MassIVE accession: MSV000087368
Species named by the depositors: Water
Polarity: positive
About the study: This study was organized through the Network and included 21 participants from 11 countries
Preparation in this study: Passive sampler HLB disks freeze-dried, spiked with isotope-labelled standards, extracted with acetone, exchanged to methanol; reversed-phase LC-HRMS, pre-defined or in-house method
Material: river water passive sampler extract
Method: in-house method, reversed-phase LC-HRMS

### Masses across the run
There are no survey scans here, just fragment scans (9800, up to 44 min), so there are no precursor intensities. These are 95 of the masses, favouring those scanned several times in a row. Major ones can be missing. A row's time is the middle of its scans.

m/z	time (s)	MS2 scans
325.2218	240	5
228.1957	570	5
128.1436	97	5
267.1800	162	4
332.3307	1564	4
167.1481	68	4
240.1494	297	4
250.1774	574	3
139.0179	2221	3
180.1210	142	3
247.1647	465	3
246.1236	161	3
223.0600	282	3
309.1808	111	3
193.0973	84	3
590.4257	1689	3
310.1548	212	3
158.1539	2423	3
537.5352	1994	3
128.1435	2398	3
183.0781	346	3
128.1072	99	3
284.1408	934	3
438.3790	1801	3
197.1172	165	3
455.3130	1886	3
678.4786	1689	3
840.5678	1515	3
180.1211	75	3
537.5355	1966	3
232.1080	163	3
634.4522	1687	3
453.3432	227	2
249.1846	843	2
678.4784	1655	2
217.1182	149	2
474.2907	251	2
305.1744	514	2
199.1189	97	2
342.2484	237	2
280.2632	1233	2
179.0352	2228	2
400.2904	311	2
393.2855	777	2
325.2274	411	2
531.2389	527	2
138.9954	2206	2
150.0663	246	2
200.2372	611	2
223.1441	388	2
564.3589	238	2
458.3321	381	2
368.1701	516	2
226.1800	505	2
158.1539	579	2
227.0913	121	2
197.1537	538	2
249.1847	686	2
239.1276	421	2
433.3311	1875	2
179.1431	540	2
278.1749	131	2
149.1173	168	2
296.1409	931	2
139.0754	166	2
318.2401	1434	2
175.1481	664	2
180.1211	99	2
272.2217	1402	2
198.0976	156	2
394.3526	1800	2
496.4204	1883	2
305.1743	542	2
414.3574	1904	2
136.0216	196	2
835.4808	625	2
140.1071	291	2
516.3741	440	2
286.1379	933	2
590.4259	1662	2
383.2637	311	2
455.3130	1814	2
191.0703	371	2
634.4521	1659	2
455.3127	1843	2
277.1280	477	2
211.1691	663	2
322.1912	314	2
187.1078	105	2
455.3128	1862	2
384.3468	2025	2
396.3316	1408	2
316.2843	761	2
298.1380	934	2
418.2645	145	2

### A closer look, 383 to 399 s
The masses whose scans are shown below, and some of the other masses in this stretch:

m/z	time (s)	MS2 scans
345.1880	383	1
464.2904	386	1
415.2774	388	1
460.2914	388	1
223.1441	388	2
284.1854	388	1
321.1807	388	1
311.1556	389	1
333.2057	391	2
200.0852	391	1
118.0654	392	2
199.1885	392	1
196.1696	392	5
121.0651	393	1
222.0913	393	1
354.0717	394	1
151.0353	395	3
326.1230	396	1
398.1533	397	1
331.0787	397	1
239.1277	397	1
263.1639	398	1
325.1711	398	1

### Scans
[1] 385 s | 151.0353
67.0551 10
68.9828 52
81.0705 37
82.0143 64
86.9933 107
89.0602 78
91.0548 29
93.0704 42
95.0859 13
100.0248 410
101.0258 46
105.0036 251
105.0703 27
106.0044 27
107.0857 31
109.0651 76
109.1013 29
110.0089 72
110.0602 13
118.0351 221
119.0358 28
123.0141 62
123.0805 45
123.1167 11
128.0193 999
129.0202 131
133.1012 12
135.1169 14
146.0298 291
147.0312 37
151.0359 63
Probably not a sample metabolite as such: magnesium adduct ion, MgC5H7N2O2+.

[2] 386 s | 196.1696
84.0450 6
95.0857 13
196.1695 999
Ion formula C12H22NO+; adduct and structure open.
Fragment ions:
- 196.1695: C12H22NO+ (precursor)
- 95.0857: C7H11+
- 84.0450: C4H6NO+

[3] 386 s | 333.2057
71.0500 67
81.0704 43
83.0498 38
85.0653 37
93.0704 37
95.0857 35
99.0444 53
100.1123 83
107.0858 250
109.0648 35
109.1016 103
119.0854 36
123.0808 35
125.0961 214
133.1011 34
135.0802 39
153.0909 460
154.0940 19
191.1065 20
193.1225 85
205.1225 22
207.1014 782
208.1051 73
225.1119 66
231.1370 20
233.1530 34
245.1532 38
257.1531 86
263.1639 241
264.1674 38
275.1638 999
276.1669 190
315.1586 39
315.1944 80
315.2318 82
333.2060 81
Tentatively Cannabichromanon, CCCCCc1cc(O)c2c(c1)OC(C)(C)C(CCC(C)=O)C2=O or a related isomer (C20H28O4, [M+H]+). Likely class: Benzopyrans.
Candidates for C20H28O4 [M+H]+, with the chance of each:
- 47% Cannabichromanon, CCCCCc1cc(O)c2c(c1)OC(C)(C)C(CCC(C)=O)C2=O
- 53% other
Fragment ions:
- 333.2060: C20H29O4+ (precursor)
- 275.1638: C17H23O3+ loss of C3H6O
- 263.1639: C16H23O3+ loss of C4H6O
- 257.1531: C17H21O2+ loss of C3H8O2
- 225.1119: C12H17O4+
- 207.1014: C12H15O3+
- 193.1225: C12H17O2+
- 153.0909: C9H13O2+
- 125.0961: C8H13O+
- 109.1016: C8H13+
- 107.0858: C8H11+
- 99.0444: C5H7O2+
- 81.0704: C6H9+
- 71.0500: C4H7O+

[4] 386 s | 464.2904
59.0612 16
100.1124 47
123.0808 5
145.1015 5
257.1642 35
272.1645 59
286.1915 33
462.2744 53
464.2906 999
[M+H]+ of C28H37N3O3: Bilastine, CCOCCn1c(C2CCN(CCc3ccc(C(C)(C)C(=O)O)cc3)CC2)nc2ccccc21. Likely class: Benzimidazoles.
Candidates for C28H37N3O3 [M+H]+, with the chance of each:
- 90% Bilastine, CCOCCn1c(C2CCN(CCc3ccc(C(C)(C)C(=O)O)cc3)CC2)nc2ccccc21
- 5% CCOCCn1c(C2CCN(CCc3cccc(C(C)(C)C(=O)O)c3)CC2)nc2ccccc21
- 5% other
Fragment ions:
- 464.2906: C28H38N3O3+ (precursor)
- 286.1915: C17H24N3O+ from *CN1CCC(c2nc3ccccc3n2CCOCC)CC1
- 272.1645: C17H22NO2+
- 257.1642: C16H21N2O+
- 145.1015: C11H13+
- 123.0808: C8H11O+
- 100.1124: C6H14N+
- 59.0612: C2H7N2+

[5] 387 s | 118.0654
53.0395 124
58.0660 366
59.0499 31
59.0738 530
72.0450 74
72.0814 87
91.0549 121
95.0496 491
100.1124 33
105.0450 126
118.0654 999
Ion formula probably C8H8N+. The call may need more than this one scan.

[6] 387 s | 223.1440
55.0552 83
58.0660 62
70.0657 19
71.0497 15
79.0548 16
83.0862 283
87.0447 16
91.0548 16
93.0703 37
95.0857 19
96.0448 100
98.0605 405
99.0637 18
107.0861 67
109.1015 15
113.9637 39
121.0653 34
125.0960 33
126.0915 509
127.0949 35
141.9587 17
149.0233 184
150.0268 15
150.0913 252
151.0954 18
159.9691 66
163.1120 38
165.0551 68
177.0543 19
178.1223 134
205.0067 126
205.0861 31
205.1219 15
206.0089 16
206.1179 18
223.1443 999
Ion formula probably C12H19N2O2+.
Fragment ions:
- 223.1443: C12H19N2O2+ (precursor)
- 178.1223: C11H16NO+ loss of CH3NO
- 163.1120: C11H15O+ loss of CH4N2O
- 150.0913: C9H12NO+ loss of C3H7NO
- 126.0915: C7H12NO+ loss of C5H7NO
- 125.0960: C8H13O+ loss of C4H6N2O
- 121.0653: C8H9O+
- 107.0861: C8H11+
- 98.0605: C5H8NO+
- 96.0448: C5H6NO+
- 93.0703: C7H9+
- 83.0862: C6H11+
- 58.0660: C3H8N+
- 55.0552: C4H7+

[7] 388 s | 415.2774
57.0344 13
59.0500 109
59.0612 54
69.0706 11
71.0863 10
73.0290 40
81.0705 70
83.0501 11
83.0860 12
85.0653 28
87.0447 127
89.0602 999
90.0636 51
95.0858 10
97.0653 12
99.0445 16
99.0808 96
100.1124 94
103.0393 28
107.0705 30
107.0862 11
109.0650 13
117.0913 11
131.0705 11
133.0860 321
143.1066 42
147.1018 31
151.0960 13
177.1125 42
By mass alone: 133.0860 C6H13O3+, 100.1124 C6H14N+, 99.0808 C6H11O+. Often a marker: 133.0860 (polyethylene glycol unit); isomers are possible.

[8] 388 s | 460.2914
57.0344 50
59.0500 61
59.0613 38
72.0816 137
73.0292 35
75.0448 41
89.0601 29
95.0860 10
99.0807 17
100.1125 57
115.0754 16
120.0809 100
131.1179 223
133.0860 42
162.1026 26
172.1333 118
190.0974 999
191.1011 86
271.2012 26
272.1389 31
By mass alone: 172.1333 C9H18NO2+, 131.1179 C6H15N2O+, 120.0809 C8H10N+, 100.1125 C6H14N+. Formula candidates: C24H38N5O4+, score 0.14.

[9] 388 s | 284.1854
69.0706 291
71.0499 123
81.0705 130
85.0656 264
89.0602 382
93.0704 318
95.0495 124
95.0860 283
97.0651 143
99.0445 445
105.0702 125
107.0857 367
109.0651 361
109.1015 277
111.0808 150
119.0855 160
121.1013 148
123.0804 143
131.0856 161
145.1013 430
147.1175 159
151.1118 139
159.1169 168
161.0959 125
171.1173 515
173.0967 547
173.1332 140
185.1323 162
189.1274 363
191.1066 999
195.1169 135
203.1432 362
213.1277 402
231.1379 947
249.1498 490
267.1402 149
Likely formula C15H22O4 ([M+NH4]+, ion C15H26NO4+).
Fragment ions:
- 231.1379: C15H19O2+ loss of 2 H2O + NH3
- 213.1277: C15H17O+
- 203.1432: C14H19O+
- 195.1169: C15H15+
- 191.1066: C12H15O2+
- 189.1274: C13H17O+
- 185.1323: C14H17+
- 173.1332: C13H17+
- 173.0967: C12H13O+
- 171.1173: C13H15+
- 159.1169: C12H15+
- 151.1118: C10H15O+
- 147.1175: C11H15+
- 145.1013: C11H13+
- 131.0856: C10H11+
- 123.0804: C8H11O+
- 121.1013: C9H13+
- 119.0855: C9H11+
- 111.0808: C7H11O+
- 109.1015: C8H13+
- 109.0651: C7H9O+
- 107.0857: C8H11+
- 105.0702: C8H9+
- 99.0445: C5H7O2+
- 97.0651: C6H9O+
- 95.0860: C7H11+
- 95.0495: C6H7O+
- 93.0704: C7H9+
- 85.0656: C5H9O+
- 81.0705: C6H9+
- 71.0499: C4H7O+
- 69.0706: C5H9+

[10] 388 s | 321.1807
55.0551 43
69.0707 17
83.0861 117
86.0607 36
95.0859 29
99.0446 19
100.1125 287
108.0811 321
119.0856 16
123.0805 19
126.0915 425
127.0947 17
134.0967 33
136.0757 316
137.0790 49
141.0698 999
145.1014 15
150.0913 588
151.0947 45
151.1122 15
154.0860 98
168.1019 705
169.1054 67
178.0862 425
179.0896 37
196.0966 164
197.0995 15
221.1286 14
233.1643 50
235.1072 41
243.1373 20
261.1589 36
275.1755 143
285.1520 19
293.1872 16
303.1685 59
Likely formula C17H24N2O4 ([M+H]+, ion C17H25N2O4+).
Fragment ions:
- 275.1755: C16H23N2O2+ loss of CH2O2
- 235.1072: C12H15N2O3+ loss of C5H10O
- 233.1643: C14H21N2O+ loss of C3H4O3
- 196.0966: C10H14NO3+
- 178.0862: C10H12NO2+
- 168.1019: C9H14NO2+
- 154.0860: C8H12NO2+
- 150.0913: C9H12NO+
- 141.0698: C11H9+
- 136.0757: C8H10NO+
- 126.0915: C7H12NO+
- 108.0811: C7H10N+
- 100.1125: C6H14N+
- 83.0861: C6H11+
- 55.0551: C4H7+

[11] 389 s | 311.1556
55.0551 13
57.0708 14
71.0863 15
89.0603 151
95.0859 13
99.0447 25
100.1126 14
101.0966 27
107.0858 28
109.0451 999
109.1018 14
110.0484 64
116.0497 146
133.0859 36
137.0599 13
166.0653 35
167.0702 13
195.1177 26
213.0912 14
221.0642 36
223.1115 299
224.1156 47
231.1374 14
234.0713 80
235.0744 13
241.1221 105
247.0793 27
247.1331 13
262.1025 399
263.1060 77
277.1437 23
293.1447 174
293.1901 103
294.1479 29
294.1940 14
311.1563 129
[M+H]+ of C19H19FN2O: N-desmethyl-citalopram, CNCCCC1(c2ccc(F)cc2)OCc2cc(C#N)ccc21, or an isomer much like it.
Candidates for C19H19FN2O [M+H]+, with the chance of each:
- 25% N-desmethyl-citalopram, CNCCCC1(c2ccc(F)cc2)OCc2cc(C#N)ccc21
- 6% [C-]#[N+]c1ccc2c(c1)COC2(CCCNC)c1ccc(F)cc1
- 69% other
Fragment ions:
- 311.1563: C19H20FN2O+ (precursor)
- 293.1447: C19H18FN2+ loss of H2O
- 262.1025: C18H13FN+
- 234.0713: C16H9FN+
- 223.1115: C16H15O+ loss of C3H5FN2
- 109.0451: C7H6F+

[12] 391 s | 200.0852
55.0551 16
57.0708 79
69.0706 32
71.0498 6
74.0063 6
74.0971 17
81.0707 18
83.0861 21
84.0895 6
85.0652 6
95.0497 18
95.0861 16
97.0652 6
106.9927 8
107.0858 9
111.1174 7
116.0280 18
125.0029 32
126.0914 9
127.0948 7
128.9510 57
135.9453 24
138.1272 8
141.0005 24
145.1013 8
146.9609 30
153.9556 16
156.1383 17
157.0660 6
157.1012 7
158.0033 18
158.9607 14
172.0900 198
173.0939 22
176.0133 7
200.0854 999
Ion formula probably C8H14N3OS+.
Candidates for C8H13N3OS [M+H]+, with the chance of each:
- 10% Metribuzin-desamino, CSc1nnc(C(C)(C)C)c(=O)[nH]1
- 5% Cn1c(=S)[nH]nc(C(C)(C)C)c1=O
- 85% other
Fragment ions:
- 200.0854: C8H14N3OS+ (precursor)
- 172.0900: C7H14N3S+ loss of CO
- 126.0914: C7H12NO+ loss of CH2N2S
- 116.0280: C3H6N3S+ loss of C5H8O
- 95.0861: C7H11+
- 95.0497: C6H7O+
- 83.0861: C6H11+
- 81.0707: C6H9+
- 74.0971: C4H12N+
- 69.0706: C5H9+
- 57.0708: C4H9+
- 55.0551: C4H7+

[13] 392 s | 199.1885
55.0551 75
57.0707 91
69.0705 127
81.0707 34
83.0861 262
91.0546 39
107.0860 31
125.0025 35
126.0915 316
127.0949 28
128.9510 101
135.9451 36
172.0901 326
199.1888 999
Unknown.

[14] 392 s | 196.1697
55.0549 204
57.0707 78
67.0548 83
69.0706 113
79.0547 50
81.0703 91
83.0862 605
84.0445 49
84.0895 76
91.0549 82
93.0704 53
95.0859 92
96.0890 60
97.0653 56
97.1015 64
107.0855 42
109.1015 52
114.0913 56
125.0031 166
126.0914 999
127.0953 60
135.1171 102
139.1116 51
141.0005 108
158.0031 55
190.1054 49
Ion formula C12H22NO+; adduct and structure open.
Fragment ions:
- 139.1116: C9H15O+ loss of C3H7N
- 135.1171: C10H15+ loss of C2H7NO
- 126.0914: C7H12NO+ loss of C5H10
- 114.0913: C6H12NO+ loss of C6H10
- 109.1015: C8H13+ loss of C4H9NO
- 107.0855: C8H11+ loss of C4H11NO
- 97.1015: C7H13+ loss of C5H9NO
- 97.0653: C6H9O+ loss of C6H13N
- 95.0859: C7H11+
- 93.0704: C7H9+
- 91.0549: C7H7+
- 84.0445: C4H6NO+
- 83.0862: C6H11+
- 81.0703: C6H9+
- 79.0547: C6H7+
- 69.0706: C5H9+
- 67.0548: C5H7+
- 57.0707: C4H9+
- 55.0549: C4H7+

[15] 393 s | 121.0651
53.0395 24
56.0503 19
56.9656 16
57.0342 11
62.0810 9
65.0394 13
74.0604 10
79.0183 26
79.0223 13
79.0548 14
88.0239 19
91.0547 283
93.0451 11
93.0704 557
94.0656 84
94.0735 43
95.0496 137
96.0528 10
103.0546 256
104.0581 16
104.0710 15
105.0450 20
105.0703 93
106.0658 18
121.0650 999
Ion formula C8H9O+; adduct and structure open. Likely class: Benzene and substituted derivatives.
Fragment ions:
- 121.0650: C8H9O+ (precursor)
- 103.0546: C8H7+ loss of H2O
- 95.0496: C6H7O+ loss of C2H2
- 93.0704: C7H9+ loss of CO
- 91.0547: C7H7+ loss of CH2O
- 79.0183: C5H3O+ loss of C3H6
- 53.0395: C4H5+ loss of C4H4O

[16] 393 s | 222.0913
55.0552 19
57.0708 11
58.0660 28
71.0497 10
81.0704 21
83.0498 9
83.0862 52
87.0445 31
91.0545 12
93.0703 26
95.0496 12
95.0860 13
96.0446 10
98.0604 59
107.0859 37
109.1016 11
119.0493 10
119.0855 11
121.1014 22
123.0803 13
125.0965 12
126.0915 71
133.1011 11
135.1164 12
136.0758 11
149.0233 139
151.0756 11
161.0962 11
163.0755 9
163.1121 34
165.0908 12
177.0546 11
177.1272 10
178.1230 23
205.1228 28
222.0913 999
By mass alone: 126.0915 C7H12NO+, 125.0965 C8H13O+, 109.1016 C8H13+, 98.0604 C5H8NO+, 95.0860 C7H11+, 95.0496 C6H7O+, 93.0703 C7H9+, 87.0445 C4H7O2+.

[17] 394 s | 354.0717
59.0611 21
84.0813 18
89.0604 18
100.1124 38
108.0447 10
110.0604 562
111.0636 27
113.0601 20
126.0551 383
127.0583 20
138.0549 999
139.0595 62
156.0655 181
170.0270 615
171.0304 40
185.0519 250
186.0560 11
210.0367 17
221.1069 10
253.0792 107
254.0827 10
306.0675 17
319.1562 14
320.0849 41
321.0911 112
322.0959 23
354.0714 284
Tentative: 4'-O-Demethyl pantoprazole sulfide (C15H13F2N3O3S, [M+H]+), COc1c(CSc2nc3ccc(OC(F)F)cc3[nH]2)[nH]ccc1=O, or a close isomer.
Fragment ions:
- 354.0714: C15H14F2N3O3S+ (precursor)
- 321.0911: C15H13F2N3O3+•
- 320.0849: C15H12F2N3O3+ loss of H2S
- 170.0270: C7H8NO2S+
- 138.0549: C7H8NO2+
- 126.0551: C6H8NO2+

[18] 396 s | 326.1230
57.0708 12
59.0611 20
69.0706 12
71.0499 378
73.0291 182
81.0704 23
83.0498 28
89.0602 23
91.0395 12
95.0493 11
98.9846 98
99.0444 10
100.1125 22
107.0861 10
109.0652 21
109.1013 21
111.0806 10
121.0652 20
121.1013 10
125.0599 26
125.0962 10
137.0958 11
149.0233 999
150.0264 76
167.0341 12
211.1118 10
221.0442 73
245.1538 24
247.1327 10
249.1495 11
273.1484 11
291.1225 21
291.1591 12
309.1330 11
Likely formula C15H16O7 ([M+NH4]+, ion C15H20NO7+).
Fragment ions:
- 221.0442: C11H9O5+
- 149.0233: C8H5O3+
- 73.0291: C3H5O2+
- 71.0499: C4H7O+

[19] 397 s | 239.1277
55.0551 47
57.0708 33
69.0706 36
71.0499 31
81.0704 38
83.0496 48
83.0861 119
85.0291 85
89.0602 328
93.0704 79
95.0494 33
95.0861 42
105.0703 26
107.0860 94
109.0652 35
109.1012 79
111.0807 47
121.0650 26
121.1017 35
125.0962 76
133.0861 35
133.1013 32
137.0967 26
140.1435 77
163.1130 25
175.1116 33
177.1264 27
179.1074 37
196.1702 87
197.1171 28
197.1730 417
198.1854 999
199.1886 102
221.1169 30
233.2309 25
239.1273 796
Ion formula probably C13H19O4+. Some main peaks are unassigned, so the spectrum may be mixed.

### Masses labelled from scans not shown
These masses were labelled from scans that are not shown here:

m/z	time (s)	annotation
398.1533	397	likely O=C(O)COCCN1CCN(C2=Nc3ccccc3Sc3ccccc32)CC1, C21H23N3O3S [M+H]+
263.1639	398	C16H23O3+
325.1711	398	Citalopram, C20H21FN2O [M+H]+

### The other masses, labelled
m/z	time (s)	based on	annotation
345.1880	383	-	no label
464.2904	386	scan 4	Bilastine, C28H37N3O3 [M+H]+
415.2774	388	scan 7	no label
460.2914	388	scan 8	no label
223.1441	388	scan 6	tentatively C12H19N2O2+
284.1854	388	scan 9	probably C15H22O4 [M+NH4]+
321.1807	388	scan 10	probably C17H24N2O4 [M+H]+
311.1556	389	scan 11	N-desmethyl-citalopram or an isomer, C19H19FN2O [M+H]+
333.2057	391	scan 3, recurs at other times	tentatively Cannabichromanon or an isomer, C20H28O4 [M+H]+ (perhaps background, or a peak's tail)
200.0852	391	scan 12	tentatively C8H14N3OS+
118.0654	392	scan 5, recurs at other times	tentatively C8H8N+ (perhaps background, or a peak's tail)
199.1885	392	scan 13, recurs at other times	no label (perhaps background, or a peak's tail)
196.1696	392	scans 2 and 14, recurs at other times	C12H22NO+ (perhaps background, or a peak's tail)
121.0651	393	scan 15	C8H9O+
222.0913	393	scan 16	no label
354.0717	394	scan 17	tentatively 4'-O-Demethyl pantoprazole sulfide or an isomer, C15H13F2N3O3S [M+H]+
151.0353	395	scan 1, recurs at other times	probably a magnesium adduct ion (perhaps background, or a peak's tail)
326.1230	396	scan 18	probably C15H16O7 [M+NH4]+
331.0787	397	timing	probably [M+Na]+ of the molecule that gives 326.1230 (C15H16O7)
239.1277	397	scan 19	tentatively C13H19O4+ (the spectrum may be mixed)

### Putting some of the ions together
- At 396 s, 2 masses probably come from one molecule, C15H16O7: 326.1230 [M+NH4]+ and 331.0787 [M+Na]+.